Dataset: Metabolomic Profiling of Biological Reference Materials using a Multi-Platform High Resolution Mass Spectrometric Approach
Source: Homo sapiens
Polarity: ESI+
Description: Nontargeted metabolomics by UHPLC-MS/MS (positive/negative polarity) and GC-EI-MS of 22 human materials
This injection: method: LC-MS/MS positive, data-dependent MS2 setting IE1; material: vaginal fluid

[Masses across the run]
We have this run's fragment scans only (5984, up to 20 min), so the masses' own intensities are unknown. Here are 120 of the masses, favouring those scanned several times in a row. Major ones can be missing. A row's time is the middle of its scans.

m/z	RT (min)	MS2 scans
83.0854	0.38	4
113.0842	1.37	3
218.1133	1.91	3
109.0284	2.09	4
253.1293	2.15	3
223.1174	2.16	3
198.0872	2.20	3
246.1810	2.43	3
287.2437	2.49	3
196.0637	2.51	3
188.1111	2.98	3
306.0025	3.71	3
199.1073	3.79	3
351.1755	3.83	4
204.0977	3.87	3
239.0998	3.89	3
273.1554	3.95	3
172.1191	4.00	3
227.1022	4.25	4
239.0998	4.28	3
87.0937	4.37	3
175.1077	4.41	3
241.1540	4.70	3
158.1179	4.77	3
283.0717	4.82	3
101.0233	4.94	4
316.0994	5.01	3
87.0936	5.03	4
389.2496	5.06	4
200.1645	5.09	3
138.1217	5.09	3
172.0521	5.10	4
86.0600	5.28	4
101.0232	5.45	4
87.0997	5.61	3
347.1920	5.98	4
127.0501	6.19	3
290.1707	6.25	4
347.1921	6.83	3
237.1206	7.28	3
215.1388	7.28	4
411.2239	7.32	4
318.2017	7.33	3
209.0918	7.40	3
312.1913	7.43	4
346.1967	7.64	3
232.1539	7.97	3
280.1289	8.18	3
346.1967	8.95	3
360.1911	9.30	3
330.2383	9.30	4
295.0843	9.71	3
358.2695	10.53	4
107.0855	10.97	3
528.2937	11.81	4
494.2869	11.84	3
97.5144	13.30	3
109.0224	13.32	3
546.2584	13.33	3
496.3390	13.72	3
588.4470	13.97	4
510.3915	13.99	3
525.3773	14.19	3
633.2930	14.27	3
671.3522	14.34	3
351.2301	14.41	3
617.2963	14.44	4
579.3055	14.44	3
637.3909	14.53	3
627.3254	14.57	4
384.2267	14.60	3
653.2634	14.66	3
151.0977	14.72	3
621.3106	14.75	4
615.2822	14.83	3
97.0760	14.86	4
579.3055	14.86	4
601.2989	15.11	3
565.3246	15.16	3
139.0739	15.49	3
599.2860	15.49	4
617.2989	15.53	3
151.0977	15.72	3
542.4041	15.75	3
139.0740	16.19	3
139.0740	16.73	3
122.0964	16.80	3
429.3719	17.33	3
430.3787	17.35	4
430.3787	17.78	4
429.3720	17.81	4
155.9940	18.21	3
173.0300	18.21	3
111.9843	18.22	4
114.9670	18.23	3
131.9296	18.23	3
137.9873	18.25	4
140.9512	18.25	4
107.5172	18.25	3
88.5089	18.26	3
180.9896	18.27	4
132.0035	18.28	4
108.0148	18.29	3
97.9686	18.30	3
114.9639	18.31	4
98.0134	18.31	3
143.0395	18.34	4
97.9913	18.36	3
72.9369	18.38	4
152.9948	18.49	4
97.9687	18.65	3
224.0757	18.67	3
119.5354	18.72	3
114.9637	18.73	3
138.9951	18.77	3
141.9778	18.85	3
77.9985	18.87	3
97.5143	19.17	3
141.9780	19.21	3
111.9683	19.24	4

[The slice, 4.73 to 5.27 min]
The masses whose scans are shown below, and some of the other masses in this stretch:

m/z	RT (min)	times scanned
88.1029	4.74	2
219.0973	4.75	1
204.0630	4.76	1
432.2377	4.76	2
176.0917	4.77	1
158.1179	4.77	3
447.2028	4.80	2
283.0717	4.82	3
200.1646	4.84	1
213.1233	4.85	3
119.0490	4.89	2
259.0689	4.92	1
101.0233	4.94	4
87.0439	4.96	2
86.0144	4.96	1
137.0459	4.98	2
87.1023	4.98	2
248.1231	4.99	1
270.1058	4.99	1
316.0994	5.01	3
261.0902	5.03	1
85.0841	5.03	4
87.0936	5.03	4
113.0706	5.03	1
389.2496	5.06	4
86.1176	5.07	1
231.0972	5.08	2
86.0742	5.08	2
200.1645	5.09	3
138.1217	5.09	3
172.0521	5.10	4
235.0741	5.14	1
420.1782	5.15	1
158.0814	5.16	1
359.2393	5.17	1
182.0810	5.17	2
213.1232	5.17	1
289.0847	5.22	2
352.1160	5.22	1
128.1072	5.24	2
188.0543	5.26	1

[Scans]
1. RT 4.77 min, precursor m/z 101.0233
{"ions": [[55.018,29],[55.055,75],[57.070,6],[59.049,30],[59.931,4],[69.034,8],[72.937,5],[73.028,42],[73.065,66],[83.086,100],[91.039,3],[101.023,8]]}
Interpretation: Ion formula probably C4H5O3+. Some main peaks are unassigned, so the spectrum may be mixed.

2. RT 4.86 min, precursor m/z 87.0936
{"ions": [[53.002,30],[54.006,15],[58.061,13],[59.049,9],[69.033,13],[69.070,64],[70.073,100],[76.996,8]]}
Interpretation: Unknown.

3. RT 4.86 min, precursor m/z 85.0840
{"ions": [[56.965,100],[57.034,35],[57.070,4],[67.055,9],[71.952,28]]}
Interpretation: Ion formula C5H10N+; adduct and structure open. What was isolated is the M+1 isotope of that ion.

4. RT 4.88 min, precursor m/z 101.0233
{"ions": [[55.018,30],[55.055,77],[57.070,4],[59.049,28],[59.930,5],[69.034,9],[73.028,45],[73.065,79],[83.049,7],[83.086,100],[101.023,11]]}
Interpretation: Ion formula probably C4H5O3+. Some main peaks are unassigned, so the spectrum may be mixed.

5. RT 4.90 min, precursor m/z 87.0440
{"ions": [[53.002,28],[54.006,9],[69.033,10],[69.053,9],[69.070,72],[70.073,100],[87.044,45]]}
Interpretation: Likely formula C4H6O2 ([M+H]+, ion C4H7O2+).

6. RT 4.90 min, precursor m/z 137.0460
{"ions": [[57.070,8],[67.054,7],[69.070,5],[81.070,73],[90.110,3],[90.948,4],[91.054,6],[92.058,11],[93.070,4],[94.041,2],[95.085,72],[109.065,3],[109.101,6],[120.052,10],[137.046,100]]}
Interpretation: Likely formula C5H4N4O ([M+H]+, ion C5H5N4O+).

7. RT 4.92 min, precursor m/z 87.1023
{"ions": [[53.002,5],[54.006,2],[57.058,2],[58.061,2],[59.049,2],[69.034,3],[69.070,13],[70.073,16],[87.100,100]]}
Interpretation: Unassigned.

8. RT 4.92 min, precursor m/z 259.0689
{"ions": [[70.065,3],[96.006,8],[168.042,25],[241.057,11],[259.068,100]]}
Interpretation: Likely formula C11H12N2O4 ([M+Na]+, ion C11H12N2NaO4+). Estimated probability 0.72.
Possible structures for C11H12N2O4 [M+Na]+ (probability):
37% 1-hydroperoxy-tryptophan, NC(Cc1cn(OO)c2ccccc12)C(=O)O
8% 2-amino-3-[(3S)-3-hydroperoxyindol-3-yl]propanoic acid, NC(CC1(OO)C=Nc2ccccc21)C(=O)O
5% O=C(O)C1CC2(OO)c3ccccc3NC2N1
50% other
Peak assignments:
70.065 C4H8N+
96.006 C2H3NNaO2+
168.042 C9H7NNaO+ loss of C2H5NO3
259.068 C11H12N2NaO4+ (precursor)

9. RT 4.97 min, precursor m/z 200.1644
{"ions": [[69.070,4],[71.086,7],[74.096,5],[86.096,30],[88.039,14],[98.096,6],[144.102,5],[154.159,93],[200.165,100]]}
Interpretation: Likely formula C11H21NO2 ([M+H]+, ion C11H22NO2+). Estimated probability 0.98.
Peak assignments:
71.086 C5H11+
74.096 C4H12N+
86.096 C5H12N+
88.039 C3H6NO2+
98.096 C6H12N+
144.102 C7H14NO2+ loss of C4H8
154.159 C10H20N+ loss of CH2O2
200.165 C11H22NO2+ (precursor)

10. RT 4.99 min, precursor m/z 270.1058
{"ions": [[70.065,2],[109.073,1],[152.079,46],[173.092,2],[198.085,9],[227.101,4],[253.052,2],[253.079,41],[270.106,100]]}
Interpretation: Likely formula C9H17N3O5 ([M+Na]+, ion C9H17N3NaO5+). Estimated probability 0.99.
Possible structures for C9H17N3O5 [M+Na]+ (probability):
13% CC(O)C(=O)NC(CCCNC(N)=O)C(=O)O (in silico)
87% other
Peak assignments:
152.079 C5H11N3NaO+
173.092 C7H13N2O3+ loss of C2H4NNaO2
198.085 C6H13N3NaO3+ loss of C3H4O2
227.101 C8H16N2NaO4+ loss of HNCO
253.079 C9H14N2NaO5+ loss of NH3
270.106 C9H17N3NaO5+ (precursor)

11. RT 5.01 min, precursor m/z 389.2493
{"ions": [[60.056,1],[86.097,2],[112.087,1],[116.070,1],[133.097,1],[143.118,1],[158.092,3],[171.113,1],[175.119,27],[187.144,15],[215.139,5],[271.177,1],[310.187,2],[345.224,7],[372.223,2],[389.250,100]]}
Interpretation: Likely formula C16H32N6O5 ([M+H]+, ion C16H33N6O5+). Estimated probability 0.99. Likely class: Polypeptides.
Peak assignments:
86.097 C5H12N+
116.070 C5H10NO2+
133.097 C5H13N2O2+
158.092 C6H12N3O2+
175.119 C6H15N4O2+
187.144 C9H19N2O2+
215.139 C10H19N2O3+
271.177 C12H23N4O3+
310.187 C14H24N5O3+
345.224 C14H29N6O4+ loss of C2H4O
372.223 C16H30N5O5+ loss of NH3
389.250 C16H33N6O5+ (precursor)

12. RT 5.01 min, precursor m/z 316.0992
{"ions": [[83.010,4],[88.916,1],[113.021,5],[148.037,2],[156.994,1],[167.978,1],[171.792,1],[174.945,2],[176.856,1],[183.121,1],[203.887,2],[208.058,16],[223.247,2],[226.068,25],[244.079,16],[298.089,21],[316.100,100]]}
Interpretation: Level 3: C11H19NO8 | [M+Na]+ | N-Acetylmuramic Acid or isomer | C1(CO)OC(O)C(N=C(C)O)C(OC(C)C(=O)O)C1O.
Peak assignments:
83.010 C2H4NaO2+
113.021 C3H6NaO3+
148.037 C6H7NNaO2+
208.058 C8H11NNaO4+
226.068 C8H13NNaO5+ loss of C3H6O3
244.079 C8H15NNaO6+ loss of C3H4O2
298.089 C11H17NNaO7+ loss of H2O
316.100 C11H19NNaO8+ (precursor)

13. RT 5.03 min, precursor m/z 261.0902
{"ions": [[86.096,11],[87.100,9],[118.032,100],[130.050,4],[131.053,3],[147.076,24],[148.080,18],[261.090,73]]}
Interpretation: Formula only (level 4): C10H16N2O4S, [M+H]+.
Peak assignments:
86.096 C5H12N+
118.032 C4H8NOS+
147.076 C5H11N2O3+
261.090 C10H17N2O4S+ (precursor)

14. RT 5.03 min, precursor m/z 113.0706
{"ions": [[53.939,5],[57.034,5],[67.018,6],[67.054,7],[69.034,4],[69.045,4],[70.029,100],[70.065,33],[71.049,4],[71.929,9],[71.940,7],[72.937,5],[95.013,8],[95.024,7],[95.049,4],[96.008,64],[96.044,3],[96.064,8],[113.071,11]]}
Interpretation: Ion formula C5H9N2O+; adduct and structure open. Estimated probability 0.99.
Possible structures for C5H8N2O [M+H]+ (probability):
15% 4,5-dimethyl-1,5-dihydroimidazol-2-one, CC1=NC(=O)NC1C
11% 4-methyl-5,6-dihydro-1H-pyrimidin-2-one, CC1=NC(=O)NCC1
8% 2,4-dimethyl-1,2-dihydroimidazol-5-one, CC1=NC(C)NC1=O
6% 2-methyl-2,3-dihydro-1H-pyrimidin-4-one, CC1NC=CC(=O)N1
60% other
Peak assignments:
57.034 C3H5O+ loss of C2H4N2
67.018 C4H3O+ loss of CH6N2
69.034 C4H5O+ loss of CH4N2
69.045 C3H5N2+ loss of C2H4O
70.029 C3H4NO+ loss of C2H5N
70.065 C4H8N+ loss of HNCO
71.049 C4H7O+ loss of CH2N2
113.071 C5H9N2O+ (precursor)

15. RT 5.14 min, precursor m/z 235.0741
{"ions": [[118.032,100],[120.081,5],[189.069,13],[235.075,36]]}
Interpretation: Likely formula C8H14N2O4S ([M+H]+, ion C8H15N2O4S+). Estimated probability 0.90.
Possible structures for C8H14N2O4S [M+H]+ (probability):
14% CC(NC(=O)C1C[S+]([O-])CCN1)C(=O)O (in silico)
86% other
Peak assignments:
118.032 C4H8NOS+
120.081 C8H10N+
189.069 C7H13N2O2S+ loss of CH2O2
235.075 C8H15N2O4S+ (precursor)

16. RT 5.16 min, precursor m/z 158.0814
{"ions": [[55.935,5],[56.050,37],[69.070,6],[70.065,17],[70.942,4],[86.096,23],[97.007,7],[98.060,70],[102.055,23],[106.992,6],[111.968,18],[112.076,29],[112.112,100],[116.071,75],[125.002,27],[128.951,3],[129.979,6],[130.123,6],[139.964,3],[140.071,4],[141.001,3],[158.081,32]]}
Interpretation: Ion formula C7H12NO3+; adduct and structure open. Estimated probability 1.00.
Possible structures for C7H11NO3 [M+H]+ (probability):
15% N-acetylproline, CC(=O)N1CCCC1C(=O)O
5% 1-acetylpyrrolidine-3-carboxylic acid, CC(=O)N1CCC(C(=O)O)C1
80% other
Peak assignments:
56.050 C3H6N+
69.070 C5H9+ loss of C2H3NO3
70.065 C4H8N+ loss of C3H4O3
86.096 C5H12N+ loss of C2O3
98.060 C5H8NO+ loss of C2H4O2
102.055 C4H8NO2+ loss of C3H4O
112.076 C6H10NO+ loss of CH2O2
116.071 C5H10NO2+ loss of C2H2O
140.071 C7H10NO2+ loss of H2O
158.081 C7H12NO3+ (precursor)

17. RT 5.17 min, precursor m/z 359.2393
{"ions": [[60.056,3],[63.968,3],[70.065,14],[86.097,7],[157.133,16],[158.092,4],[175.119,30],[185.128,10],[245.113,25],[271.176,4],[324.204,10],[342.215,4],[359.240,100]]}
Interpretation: Likely formula C15H30N6O4 ([M+H]+, ion C15H31N6O4+). Estimated probability 0.99.
Peak assignments:
70.065 C4H8N+
86.097 C5H12N+
157.133 C8H17N2O+
158.092 C6H12N3O2+
175.119 C6H15N4O2+
185.128 C9H17N2O2+
271.176 C12H23N4O3+ loss of C3H8N2O
324.204 C15H26N5O3+ loss of H2O + NH3
342.215 C15H28N5O4+ loss of NH3
359.240 C15H31N6O4+ (precursor)

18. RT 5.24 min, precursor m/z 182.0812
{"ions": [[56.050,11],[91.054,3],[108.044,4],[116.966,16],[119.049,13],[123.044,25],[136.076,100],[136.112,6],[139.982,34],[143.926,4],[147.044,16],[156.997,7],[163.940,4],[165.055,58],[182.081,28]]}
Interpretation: Precursor loses NH3 to 165.055, H2O + NH3 to 147.044, CH2O2 to 136.076. By mass alone: 136.076 C8H10NO+, 123.044 C7H7O2+, 56.050 C3H6N+. Possible markers: 136.076 (tyrosine immonium).

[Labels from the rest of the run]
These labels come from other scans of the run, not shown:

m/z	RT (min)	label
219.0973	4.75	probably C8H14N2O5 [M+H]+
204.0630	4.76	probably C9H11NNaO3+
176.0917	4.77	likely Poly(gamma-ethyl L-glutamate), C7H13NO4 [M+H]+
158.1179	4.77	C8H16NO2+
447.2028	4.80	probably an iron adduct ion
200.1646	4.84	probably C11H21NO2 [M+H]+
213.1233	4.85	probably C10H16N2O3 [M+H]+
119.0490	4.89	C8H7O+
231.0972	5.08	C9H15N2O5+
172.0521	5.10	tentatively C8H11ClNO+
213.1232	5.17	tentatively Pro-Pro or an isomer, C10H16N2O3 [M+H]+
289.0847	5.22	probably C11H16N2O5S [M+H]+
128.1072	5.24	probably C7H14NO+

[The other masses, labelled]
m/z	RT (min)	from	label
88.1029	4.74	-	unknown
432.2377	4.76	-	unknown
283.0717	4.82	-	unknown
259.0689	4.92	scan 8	probably C11H12N2O4 [M+Na]+
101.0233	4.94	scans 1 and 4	tentatively C4H5O3+ (the spectrum may be mixed)
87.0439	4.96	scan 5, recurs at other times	probably C4H6O2 [M+H]+ (perhaps background, or a peak's tail)
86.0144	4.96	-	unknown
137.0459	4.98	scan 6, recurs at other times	probably C5H4N4O [M+H]+ (perhaps background, or a peak's tail)
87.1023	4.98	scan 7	unknown
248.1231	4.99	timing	probably [M+H]+ of the molecule that gives 270.1058 (C9H17N3O5)
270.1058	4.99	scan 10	probably C9H17N3O5 [M+Na]+
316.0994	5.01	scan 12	tentatively N-Acetylmuramic Acid or an isomer, C11H19NO8 [M+Na]+
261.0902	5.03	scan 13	probably C10H16N2O4S [M+H]+
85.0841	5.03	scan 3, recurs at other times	perhaps an isotope peak of C5H10N+ (perhaps background, or a peak's tail)
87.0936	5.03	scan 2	unknown
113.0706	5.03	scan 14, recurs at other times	C5H9N2O+ (perhaps background, or a peak's tail)
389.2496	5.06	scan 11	probably C16H32N6O5 [M+H]+
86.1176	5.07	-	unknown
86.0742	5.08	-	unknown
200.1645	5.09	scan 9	probably C11H21NO2 [M+H]+
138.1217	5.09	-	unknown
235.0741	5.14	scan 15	probably C8H14N2O4S [M+H]+
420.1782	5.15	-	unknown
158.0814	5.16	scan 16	C7H12NO3+
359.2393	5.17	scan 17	probably C15H30N6O4 [M+H]+
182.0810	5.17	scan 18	unknown
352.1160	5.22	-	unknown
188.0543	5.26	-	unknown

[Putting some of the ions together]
- At 4.99 min, 2 masses probably come from one molecule, C9H17N3O5: 270.1058 [M+Na]+ and 248.1231 [M+H]+.